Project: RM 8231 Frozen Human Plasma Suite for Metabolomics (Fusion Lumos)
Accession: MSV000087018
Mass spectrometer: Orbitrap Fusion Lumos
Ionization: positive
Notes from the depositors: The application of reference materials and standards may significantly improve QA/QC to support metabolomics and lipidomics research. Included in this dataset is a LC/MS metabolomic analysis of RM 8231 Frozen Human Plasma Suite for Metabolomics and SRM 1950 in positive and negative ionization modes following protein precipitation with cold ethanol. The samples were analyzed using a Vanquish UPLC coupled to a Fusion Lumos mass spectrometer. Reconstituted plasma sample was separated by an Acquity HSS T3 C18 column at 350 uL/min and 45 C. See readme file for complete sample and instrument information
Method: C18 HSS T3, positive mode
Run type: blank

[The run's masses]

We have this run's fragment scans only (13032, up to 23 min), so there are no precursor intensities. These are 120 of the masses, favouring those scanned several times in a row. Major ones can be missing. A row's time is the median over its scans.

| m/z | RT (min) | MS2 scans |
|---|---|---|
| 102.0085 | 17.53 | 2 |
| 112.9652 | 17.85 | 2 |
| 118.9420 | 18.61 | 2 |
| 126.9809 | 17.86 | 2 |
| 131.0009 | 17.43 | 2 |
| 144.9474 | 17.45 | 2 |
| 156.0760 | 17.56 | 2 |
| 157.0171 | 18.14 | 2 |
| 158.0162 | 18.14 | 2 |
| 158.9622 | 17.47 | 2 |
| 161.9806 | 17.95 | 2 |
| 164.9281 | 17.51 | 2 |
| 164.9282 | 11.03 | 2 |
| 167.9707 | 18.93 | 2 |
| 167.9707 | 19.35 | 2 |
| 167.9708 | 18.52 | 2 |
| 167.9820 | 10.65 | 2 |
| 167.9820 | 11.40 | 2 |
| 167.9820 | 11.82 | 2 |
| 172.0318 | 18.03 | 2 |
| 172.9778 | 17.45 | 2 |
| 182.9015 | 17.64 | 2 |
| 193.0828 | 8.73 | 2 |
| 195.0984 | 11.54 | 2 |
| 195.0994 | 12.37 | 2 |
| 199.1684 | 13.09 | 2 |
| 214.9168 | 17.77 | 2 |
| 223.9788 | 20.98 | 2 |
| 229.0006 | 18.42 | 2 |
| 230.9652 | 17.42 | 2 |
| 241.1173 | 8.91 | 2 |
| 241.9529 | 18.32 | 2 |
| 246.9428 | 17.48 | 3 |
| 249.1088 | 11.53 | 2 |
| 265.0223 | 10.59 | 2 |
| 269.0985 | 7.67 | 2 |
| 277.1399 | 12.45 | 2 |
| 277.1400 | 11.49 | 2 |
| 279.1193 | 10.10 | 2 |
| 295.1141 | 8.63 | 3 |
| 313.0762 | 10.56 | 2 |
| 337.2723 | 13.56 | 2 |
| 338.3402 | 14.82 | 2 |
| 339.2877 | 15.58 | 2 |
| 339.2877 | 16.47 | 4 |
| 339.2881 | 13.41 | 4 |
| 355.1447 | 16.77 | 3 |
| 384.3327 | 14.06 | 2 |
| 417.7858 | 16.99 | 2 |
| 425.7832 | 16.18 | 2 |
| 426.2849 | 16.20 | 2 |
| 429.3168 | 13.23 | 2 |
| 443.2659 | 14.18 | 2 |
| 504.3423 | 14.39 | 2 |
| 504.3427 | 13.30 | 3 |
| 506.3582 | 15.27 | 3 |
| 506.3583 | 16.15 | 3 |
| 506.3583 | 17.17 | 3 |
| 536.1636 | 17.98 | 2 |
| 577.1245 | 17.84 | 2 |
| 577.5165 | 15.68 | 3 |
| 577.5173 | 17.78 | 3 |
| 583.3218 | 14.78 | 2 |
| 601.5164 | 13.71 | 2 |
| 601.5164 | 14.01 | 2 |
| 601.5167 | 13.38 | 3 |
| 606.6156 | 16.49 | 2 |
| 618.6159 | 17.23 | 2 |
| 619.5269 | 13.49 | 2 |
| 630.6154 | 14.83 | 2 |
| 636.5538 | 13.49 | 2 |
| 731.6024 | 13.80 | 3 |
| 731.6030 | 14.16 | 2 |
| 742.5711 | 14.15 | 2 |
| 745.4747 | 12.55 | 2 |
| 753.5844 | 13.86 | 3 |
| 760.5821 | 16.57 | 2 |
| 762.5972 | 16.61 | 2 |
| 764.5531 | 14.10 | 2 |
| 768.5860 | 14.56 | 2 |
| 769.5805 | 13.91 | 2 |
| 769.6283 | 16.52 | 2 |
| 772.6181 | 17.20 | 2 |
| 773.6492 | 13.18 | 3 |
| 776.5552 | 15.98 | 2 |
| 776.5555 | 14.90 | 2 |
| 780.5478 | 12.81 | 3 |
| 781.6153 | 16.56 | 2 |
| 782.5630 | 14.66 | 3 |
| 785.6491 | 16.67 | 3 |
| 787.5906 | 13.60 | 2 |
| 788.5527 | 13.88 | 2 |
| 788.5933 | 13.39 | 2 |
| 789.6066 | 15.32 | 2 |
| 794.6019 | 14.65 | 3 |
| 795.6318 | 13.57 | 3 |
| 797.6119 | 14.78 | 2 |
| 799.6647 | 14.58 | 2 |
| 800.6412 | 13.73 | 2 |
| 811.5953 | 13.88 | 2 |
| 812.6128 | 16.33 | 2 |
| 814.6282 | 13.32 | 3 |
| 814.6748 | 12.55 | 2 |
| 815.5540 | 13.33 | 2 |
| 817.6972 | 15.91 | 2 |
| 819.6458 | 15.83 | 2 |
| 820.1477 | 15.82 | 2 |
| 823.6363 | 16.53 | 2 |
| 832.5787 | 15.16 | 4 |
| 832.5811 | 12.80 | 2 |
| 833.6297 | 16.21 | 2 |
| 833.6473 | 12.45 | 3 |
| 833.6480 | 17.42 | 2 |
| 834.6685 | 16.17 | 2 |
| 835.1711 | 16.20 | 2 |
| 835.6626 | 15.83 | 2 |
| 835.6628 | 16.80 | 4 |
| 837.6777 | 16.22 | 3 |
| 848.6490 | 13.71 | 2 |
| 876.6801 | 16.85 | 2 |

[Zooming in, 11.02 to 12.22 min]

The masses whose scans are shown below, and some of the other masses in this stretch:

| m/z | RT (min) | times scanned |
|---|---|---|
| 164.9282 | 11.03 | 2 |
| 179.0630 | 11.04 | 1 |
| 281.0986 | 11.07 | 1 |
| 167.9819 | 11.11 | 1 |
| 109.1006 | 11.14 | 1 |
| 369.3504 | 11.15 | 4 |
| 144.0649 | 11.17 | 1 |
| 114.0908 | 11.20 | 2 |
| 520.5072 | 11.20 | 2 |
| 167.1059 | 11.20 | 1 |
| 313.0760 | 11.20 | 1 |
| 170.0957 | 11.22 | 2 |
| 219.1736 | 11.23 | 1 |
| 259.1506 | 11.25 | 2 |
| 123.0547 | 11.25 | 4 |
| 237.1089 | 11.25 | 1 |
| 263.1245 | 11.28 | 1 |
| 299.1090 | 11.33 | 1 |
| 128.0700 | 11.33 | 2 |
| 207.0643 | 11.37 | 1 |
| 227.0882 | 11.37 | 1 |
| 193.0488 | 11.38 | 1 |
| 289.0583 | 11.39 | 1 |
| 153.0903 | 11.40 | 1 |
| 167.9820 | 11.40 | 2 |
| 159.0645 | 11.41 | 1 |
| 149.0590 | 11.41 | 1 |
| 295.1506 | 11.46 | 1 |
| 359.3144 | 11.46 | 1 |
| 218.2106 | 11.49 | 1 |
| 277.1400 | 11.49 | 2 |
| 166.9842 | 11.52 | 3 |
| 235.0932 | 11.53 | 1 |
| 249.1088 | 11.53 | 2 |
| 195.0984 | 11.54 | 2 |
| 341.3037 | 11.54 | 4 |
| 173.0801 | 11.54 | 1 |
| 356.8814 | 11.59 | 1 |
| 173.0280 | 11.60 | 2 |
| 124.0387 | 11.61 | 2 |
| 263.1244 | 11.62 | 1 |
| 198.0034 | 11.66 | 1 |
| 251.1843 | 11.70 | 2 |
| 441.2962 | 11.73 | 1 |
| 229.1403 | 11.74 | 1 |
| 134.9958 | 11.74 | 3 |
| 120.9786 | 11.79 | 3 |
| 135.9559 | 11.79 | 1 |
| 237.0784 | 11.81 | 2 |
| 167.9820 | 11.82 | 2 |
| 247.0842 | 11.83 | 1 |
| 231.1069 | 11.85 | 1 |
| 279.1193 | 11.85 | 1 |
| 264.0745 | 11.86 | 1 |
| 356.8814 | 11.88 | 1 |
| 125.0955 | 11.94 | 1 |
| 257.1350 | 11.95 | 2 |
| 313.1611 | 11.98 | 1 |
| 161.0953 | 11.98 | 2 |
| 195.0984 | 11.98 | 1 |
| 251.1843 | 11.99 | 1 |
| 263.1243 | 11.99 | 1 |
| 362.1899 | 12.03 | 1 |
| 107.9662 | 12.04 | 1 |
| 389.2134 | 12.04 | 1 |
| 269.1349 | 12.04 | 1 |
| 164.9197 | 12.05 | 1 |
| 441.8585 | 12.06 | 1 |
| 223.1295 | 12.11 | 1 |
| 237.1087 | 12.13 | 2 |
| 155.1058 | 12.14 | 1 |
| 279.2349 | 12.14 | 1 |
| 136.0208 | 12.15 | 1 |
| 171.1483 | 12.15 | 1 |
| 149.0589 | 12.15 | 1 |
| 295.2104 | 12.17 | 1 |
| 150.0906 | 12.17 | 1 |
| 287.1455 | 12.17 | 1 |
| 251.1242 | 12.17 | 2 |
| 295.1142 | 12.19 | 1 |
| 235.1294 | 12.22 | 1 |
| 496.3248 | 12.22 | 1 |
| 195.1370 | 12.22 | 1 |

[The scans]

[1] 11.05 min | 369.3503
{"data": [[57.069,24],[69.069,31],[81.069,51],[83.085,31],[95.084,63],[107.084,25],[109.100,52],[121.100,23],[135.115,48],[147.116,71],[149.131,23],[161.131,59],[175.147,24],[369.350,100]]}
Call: Composition C27H45+; not identified further. Confidence 1.00. Likely class: Steroids and steroid derivatives.
Peak formulas, by exact mass:
57.069 C4H9+
69.069 C5H9+
81.069 C6H9+
83.085 C6H11+
95.084 C7H11+
107.084 C8H11+
109.100 C8H13+
121.100 C9H13+
135.115 C10H15+
147.116 C11H15+
149.131 C11H17+
161.131 C12H17+
175.147 C13H19+
369.350 precursor

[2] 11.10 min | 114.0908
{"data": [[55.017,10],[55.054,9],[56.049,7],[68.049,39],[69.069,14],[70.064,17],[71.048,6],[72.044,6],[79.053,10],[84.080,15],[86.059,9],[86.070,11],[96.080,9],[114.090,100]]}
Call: Composition C6H12NO+; not identified further. Confidence 1.00.
Peak formulas, by exact mass:
55.017 C3H3O+
55.054 C4H7+
56.049 C3H6N+
68.049 C4H6N+
69.069 C5H9+
70.064 C4H8N+
71.048 C4H7O+
72.044 C3H6NO+
79.053 C6H7+
84.080 C5H10N+
86.059 C4H8NO+
96.080 C6H10N+
114.090 precursor

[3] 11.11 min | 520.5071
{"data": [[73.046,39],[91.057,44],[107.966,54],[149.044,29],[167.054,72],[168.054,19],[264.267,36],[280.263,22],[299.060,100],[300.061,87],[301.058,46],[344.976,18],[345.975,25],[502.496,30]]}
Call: Level 3: Cer 18:1;O2/16:0 | C34H67NO3 | [M+H-H2O]+. Double-bond positions are not determined.
Peak formulas, by exact mass:
264.267 C18H34N+
502.496 C34H64NO+

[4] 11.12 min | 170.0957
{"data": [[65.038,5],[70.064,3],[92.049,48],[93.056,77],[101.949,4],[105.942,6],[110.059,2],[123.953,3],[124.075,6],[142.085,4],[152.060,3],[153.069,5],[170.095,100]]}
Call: Composition C12H12N+; not identified further. Confidence 1.00. Likely class: Benzene and substituted derivatives.
Peak formulas, by exact mass:
65.038 C5H5+
92.049 C6H6N+
93.056 C6H7N+•
153.069 C12H9+
170.095 precursor

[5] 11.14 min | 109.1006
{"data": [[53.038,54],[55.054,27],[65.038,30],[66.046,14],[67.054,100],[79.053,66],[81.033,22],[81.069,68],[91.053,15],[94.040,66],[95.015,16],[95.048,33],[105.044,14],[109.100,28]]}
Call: Composition C8H13+; not identified further. May be an in-source fragment. Confidence 0.99.
Peak formulas, by exact mass:
53.038 C4H5+
55.054 C4H7+
65.038 C5H5+
67.054 C5H7+
79.053 C6H7+
81.069 C6H9+
109.100 precursor

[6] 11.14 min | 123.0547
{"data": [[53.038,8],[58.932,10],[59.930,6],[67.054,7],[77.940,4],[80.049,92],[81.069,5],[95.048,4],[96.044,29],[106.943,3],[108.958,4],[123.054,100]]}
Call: C6H6N2O, [M+H]+: Nicotinamide or an isomer (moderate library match). NC(=O)c1cccnc1 Ambiguous: Isonicotinamide (NC(=O)c1ccncc1) fits too. (Organoheterocyclic compounds / Pyridines and derivatives).
Peak formulas, by exact mass:
53.038 C4H5+
80.049 C5H6N+
96.044 C5H6NO+
123.054 precursor

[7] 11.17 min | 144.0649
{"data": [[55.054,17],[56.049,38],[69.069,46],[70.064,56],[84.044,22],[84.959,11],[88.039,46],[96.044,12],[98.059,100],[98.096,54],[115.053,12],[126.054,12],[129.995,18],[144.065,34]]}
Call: Composition C6H10NO3+; not identified further. Confidence 0.95.
Peak formulas, by exact mass:
55.054 C4H7+
56.049 C3H6N+
69.069 C5H9+
70.064 C4H8N+
84.044 C4H6NO+
88.039 C3H6NO2+
96.044 C5H6NO+
98.059 C5H8NO+
126.054 C6H8NO2+
144.065 precursor

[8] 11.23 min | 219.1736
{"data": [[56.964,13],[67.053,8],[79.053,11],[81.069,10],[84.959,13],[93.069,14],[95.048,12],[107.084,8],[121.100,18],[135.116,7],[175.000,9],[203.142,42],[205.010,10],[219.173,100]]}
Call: Composition C15H23O+; not identified further. Confidence 1.00.
Peak formulas, by exact mass:
67.053 C5H7+
79.053 C6H7+
81.069 C6H9+
93.069 C7H9+
95.048 C6H7O+
107.084 C8H11+
121.100 C9H13+
135.116 C10H15+
203.142 C14H19O+
219.173 precursor
Structure candidates for C15H24O2 [M+H-H2O]+, most likely first:
3,5-Di-tert-butyl-4-hydroxybenzyl alcohol, CC(C)(C)c1cc(CO)cc(C(C)(C)C)c1O, p=28%
not listed, p=72%

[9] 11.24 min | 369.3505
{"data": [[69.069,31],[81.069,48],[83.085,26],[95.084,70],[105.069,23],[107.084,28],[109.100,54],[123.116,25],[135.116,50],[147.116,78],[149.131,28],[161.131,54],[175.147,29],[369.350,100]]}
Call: Composition C27H45+; not identified further. Confidence 1.00. Likely class: Steroids and steroid derivatives.
Peak formulas, by exact mass:
69.069 C5H9+
81.069 C6H9+
83.085 C6H11+
95.084 C7H11+
105.069 C8H9+
107.084 C8H11+
109.100 C8H13+
123.116 C9H15+
135.116 C10H15+
147.116 C11H15+
149.131 C11H17+
161.131 C12H17+
175.147 C13H19+
369.350 precursor

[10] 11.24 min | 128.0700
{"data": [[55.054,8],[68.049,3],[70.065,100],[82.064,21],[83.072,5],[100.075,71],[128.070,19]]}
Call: Composition C6H10NO2+; not identified further. Confidence 0.99.
Peak formulas, by exact mass:
55.054 C4H7+
70.065 C4H8N+
82.064 C5H8N+
100.075 C5H10NO+
128.070 precursor

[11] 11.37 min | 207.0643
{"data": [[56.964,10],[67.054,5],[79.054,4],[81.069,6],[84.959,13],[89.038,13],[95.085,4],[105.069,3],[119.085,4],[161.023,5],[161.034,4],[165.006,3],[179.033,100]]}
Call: C11H11O4+; most likely C11H10O4 as [M+H]+. No structure assigned. Confidence 0.94.
Peak formulas, by exact mass:
67.054 C5H7+
79.054 C6H7+
89.038 C7H5+
119.085 C9H11+
161.023 C9H5O3+
179.033 C9H7O4+

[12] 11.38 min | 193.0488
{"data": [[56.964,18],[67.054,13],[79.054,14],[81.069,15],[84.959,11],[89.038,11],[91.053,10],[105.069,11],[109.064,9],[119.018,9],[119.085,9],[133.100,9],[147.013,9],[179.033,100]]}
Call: Composition C10H9O4+; not identified further. Confidence 0.99.
Peak formulas, by exact mass:
79.054 C6H7+
89.038 C7H5+
91.053 C7H7+
105.069 C8H9+
109.064 C7H9O+
179.033 C9H7O4+

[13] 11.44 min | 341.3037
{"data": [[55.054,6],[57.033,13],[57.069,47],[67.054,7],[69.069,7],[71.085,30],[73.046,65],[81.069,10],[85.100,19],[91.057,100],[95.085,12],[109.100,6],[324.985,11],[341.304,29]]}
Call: Composition C21H41O3+; not identified further. Some main peaks are unassigned, so the spectrum may be mixed.

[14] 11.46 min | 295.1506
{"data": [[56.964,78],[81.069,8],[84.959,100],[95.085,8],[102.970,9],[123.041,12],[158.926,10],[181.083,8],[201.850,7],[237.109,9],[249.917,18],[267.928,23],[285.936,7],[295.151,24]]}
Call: Ion formula probably C14H24NaO5+. Another ion of the same compound would help confirm this. Some main peaks are unassigned, so the spectrum may be mixed.

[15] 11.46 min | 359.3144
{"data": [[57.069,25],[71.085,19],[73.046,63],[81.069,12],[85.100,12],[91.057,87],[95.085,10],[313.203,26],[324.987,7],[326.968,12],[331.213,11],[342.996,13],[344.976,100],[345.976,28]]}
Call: Composition C21H43O4+; not identified further. Some main peaks are unassigned, so the spectrum may be mixed.

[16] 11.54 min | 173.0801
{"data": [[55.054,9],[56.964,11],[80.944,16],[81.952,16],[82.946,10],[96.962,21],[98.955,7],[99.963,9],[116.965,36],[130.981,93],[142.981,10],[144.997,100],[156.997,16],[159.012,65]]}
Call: Ion formula probably C8H13O4+. This spectrum alone may not be enough to confirm it. Some main peaks are unassigned, so the spectrum may be mixed.

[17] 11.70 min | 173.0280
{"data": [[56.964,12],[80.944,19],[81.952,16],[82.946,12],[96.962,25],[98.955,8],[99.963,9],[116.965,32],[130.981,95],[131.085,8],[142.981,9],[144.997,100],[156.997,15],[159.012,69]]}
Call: Likely inorganic or metal-containing ion. This scan alone may not settle the call. Confidence 0.78.

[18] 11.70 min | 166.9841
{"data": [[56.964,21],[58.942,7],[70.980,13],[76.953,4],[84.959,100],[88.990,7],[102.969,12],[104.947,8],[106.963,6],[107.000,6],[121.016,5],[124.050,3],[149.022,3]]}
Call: Likely inorganic or metal-containing ion. Confidence 0.80.

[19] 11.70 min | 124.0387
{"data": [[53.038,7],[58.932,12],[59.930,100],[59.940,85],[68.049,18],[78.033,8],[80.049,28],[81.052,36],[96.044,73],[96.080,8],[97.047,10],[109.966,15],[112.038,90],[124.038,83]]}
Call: C6H6NO2+; most likely C6H5NO2 as [M+H]+. No structure assigned.

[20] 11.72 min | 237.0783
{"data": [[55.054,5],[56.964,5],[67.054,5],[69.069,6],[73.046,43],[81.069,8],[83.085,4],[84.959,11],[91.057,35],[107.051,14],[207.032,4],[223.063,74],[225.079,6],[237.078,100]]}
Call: Likely siloxane background ion. Confidence 0.95.

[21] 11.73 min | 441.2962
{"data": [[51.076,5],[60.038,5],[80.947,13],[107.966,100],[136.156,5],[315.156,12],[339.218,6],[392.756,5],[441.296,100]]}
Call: Ion formula probably C26H42NaO4+. Some main peaks are unassigned, so the spectrum may be mixed.

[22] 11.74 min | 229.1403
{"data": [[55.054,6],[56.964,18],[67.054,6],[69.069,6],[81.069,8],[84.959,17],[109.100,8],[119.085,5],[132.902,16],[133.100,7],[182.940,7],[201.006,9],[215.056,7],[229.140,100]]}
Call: Fragments with one fitting formula: 109.100 C8H13+.

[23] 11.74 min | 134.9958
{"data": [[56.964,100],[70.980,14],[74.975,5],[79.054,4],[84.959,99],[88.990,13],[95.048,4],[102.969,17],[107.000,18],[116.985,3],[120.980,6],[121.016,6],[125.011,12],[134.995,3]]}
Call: Likely calcium adduct ion: CaC2H7O4+. Confidence 0.78.

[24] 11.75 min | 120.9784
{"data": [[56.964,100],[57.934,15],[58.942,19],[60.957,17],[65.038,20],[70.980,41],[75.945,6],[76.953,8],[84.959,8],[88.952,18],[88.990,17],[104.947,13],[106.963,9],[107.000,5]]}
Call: Likely inorganic or metal-containing ion. Confidence 0.80.

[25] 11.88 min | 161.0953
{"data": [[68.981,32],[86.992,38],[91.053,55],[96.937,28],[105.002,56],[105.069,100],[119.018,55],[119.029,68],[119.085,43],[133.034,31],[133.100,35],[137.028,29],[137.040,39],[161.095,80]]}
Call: Composition C11H13O+; not identified further.

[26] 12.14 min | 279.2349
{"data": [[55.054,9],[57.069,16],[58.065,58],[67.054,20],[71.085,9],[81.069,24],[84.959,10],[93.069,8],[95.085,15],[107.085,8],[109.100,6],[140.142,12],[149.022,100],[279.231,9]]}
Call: Fragments with one fitting formula: 71.085 C5H11+, 67.054 C5H7+, 58.065 C3H8N+, 57.069 C4H9+, 55.054 C4H7+.

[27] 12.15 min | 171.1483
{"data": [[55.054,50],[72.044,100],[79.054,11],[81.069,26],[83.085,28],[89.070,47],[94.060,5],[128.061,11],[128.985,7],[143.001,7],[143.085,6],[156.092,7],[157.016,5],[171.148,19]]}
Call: C9H19N2O+; most likely C9H18N2O as [M+H]+. No structure assigned. Confidence 0.93.
Peak formulas, by exact mass:
55.054 C4H7+
72.044 C3H6NO+
79.054 C6H7+
81.069 C6H9+
83.085 C6H11+
89.070 C3H9N2O+
171.148 precursor
Structure candidates for C9H18N2O [M+H]+, most likely first:
3-Cyclohexyl-1,1-dimethylurea, CN(C)C(=O)NC1CCCCC1, p=38%
not listed, p=62%

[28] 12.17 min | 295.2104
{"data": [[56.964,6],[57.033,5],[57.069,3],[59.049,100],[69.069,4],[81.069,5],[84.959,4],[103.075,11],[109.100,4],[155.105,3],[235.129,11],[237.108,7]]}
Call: C14H31O6+; most likely C14H30O6 as [M+H]+. No structure assigned. Confidence 0.97. Likely class: Organooxygen compounds.
Peak formulas, by exact mass:
57.033 C3H5O+
59.049 C3H7O+
81.069 C6H9+
103.075 C5H11O2+
Structure candidates for C14H30O6 [M+H]+, most likely first:
1,4-bis[2-(2-methoxyethoxy)ethoxy]butane, COCCOCCOCCCCOCCOCCOC, p=6%
CC(O)COC(C)COCCOCC(C)OCC(C)O, p=5%
not listed, p=89%

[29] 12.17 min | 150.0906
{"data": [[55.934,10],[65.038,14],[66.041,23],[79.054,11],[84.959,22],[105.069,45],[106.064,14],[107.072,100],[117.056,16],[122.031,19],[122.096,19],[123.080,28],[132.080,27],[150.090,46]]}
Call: C9H12NO+; most likely C9H11NO as [M+H]+. No structure assigned. Confidence 0.96. Likely class: Benzene and substituted derivatives.
Peak formulas, by exact mass:
65.038 C5H5+
79.054 C6H7+
105.069 C8H9+
106.064 C7H8N+
107.072 C7H9N+•
117.056 C8H7N+•
122.096 C8H12N+
123.080 C8H11O+
132.080 C9H10N+
150.090 precursor
Structure candidates for C9H11NO [M+H]+, most likely first:
N-(2,6-dimethylphenyl)formamide, Cc1cccc(C)c1NC=O, p=7%
N-(2,4-Dimethylphenyl)formamide, Cc1ccc(NC=O)c(C)c1, p=7%
not listed, p=86%

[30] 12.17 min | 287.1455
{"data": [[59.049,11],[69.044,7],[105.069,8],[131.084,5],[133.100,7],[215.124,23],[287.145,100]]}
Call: Formula candidates: C12H24NaO6+ 0.14. Fragments with one fitting formula: 133.100 C10H13+, 131.084 C10H11+, 105.069 C8H9+, 69.044 C3H5N2+, 59.049 C3H7O+.

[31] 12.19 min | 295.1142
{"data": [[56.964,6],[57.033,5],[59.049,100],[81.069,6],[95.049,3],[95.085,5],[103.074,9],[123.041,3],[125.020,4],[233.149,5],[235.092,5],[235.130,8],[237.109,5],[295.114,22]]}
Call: Ion formula probably C13H20NaO6+. Confidence 0.57.
Peak formulas, by exact mass:
57.033 C3H5O+
59.049 C3H7O+
81.069 C6H9+
95.085 C7H11+
103.074 C5H11O2+
125.020 C4H6NaO3+
235.092 C11H16NaO4+
295.114 precursor

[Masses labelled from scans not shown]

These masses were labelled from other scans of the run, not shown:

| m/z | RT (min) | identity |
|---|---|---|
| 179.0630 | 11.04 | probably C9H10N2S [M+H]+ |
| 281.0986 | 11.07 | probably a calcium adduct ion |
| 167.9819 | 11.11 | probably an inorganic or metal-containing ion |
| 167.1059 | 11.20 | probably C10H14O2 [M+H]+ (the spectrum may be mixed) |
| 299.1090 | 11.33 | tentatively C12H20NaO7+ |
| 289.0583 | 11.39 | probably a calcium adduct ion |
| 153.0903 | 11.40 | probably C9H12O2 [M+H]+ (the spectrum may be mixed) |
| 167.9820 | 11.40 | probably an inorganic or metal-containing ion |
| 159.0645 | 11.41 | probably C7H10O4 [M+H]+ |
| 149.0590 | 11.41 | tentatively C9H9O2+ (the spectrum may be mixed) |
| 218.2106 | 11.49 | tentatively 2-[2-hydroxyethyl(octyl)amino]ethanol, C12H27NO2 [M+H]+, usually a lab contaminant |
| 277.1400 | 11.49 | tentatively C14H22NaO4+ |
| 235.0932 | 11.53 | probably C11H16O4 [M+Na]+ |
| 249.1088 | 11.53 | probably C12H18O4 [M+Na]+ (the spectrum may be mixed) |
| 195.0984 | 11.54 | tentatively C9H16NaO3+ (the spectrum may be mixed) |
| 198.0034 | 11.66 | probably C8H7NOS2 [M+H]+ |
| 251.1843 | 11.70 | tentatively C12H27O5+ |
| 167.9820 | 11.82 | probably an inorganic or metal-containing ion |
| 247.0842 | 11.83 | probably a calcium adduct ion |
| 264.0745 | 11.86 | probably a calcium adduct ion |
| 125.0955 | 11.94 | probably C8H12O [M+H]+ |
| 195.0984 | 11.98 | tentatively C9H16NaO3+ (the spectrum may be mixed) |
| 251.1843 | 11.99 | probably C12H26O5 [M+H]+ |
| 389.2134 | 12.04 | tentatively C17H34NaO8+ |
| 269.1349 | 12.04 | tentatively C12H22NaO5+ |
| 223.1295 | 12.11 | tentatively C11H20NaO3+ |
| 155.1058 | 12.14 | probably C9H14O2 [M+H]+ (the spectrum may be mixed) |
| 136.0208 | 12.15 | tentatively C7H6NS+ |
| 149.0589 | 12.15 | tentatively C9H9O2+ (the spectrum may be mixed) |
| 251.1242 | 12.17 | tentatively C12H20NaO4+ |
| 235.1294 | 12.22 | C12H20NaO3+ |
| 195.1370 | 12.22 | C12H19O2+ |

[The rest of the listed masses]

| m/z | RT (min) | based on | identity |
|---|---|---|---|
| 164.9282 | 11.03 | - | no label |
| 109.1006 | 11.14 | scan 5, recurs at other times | C8H13+ (perhaps background, or a peak's tail) |
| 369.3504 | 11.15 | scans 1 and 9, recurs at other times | C27H45+ (perhaps background, or a peak's tail) |
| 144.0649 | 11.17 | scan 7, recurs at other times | C6H10NO3+ (perhaps background, or a peak's tail) |
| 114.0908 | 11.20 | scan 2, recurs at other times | C6H12NO+ (perhaps background, or a peak's tail) |
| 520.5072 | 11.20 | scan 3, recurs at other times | Cer 18:1;O2/16:0, C34H67NO3 [M+H-H2O]+ (perhaps background, or a peak's tail) |
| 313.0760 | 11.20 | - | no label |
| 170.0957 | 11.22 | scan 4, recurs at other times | C12H12N+ (perhaps background, or a peak's tail) |
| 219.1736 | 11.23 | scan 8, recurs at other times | C15H23O+ (perhaps background, or a peak's tail) |
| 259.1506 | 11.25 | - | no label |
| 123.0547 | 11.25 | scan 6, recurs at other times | tentatively Nicotinamide or an isomer, C6H6N2O [M+H]+ (perhaps background, or a peak's tail) |
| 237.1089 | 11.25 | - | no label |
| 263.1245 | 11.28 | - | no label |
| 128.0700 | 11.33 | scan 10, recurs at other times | C6H10NO2+ (perhaps background, or a peak's tail) |
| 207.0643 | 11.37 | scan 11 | probably C11H10O4 [M+H]+ |
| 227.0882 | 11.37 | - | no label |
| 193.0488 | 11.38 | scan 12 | C10H9O4+ |
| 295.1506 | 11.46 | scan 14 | tentatively C14H24NaO5+ (the spectrum may be mixed) |
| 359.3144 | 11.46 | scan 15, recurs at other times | probably C21H43O4+ (the spectrum may be mixed) (perhaps background, or a peak's tail) |
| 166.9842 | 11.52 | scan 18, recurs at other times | probably an inorganic or metal-containing ion (perhaps background, or a peak's tail) |
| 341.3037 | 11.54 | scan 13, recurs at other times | probably C21H41O3+ (the spectrum may be mixed) (perhaps background, or a peak's tail) |
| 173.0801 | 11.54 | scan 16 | tentatively C8H13O4+ (the spectrum may be mixed) |
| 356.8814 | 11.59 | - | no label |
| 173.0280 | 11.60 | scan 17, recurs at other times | probably an inorganic or metal-containing ion (perhaps background, or a peak's tail) |
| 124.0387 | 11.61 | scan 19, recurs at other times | probably C6H5NO2 [M+H]+ (perhaps background, or a peak's tail) |
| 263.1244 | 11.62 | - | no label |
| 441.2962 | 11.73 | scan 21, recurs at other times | tentatively C26H42NaO4+ (the spectrum may be mixed) (perhaps background, or a peak's tail) |
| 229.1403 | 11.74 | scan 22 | no label |
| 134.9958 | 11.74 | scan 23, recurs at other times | probably a calcium adduct ion (perhaps background, or a peak's tail) |
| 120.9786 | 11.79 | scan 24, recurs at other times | probably an inorganic or metal-containing ion (perhaps background, or a peak's tail) |
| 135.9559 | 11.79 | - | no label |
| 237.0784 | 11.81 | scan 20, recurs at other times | probably a siloxane background ion (perhaps background, or a peak's tail) |
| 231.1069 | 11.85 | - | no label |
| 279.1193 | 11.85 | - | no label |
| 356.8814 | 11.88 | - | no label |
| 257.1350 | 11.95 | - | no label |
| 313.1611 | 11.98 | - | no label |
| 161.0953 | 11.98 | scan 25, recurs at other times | probably C11H13O+ (perhaps background, or a peak's tail) |
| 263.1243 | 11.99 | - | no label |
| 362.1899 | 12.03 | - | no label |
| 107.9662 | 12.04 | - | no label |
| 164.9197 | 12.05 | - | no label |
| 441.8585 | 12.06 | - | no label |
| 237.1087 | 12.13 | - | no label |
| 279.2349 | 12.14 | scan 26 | no label |
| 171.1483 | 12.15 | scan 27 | probably C9H18N2O [M+H]+ |
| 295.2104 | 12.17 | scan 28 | probably C14H30O6 [M+H]+ |
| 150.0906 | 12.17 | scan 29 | probably C9H11NO [M+H]+ |
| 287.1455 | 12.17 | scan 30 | no label |
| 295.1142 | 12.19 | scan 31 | tentatively C13H20NaO6+ |
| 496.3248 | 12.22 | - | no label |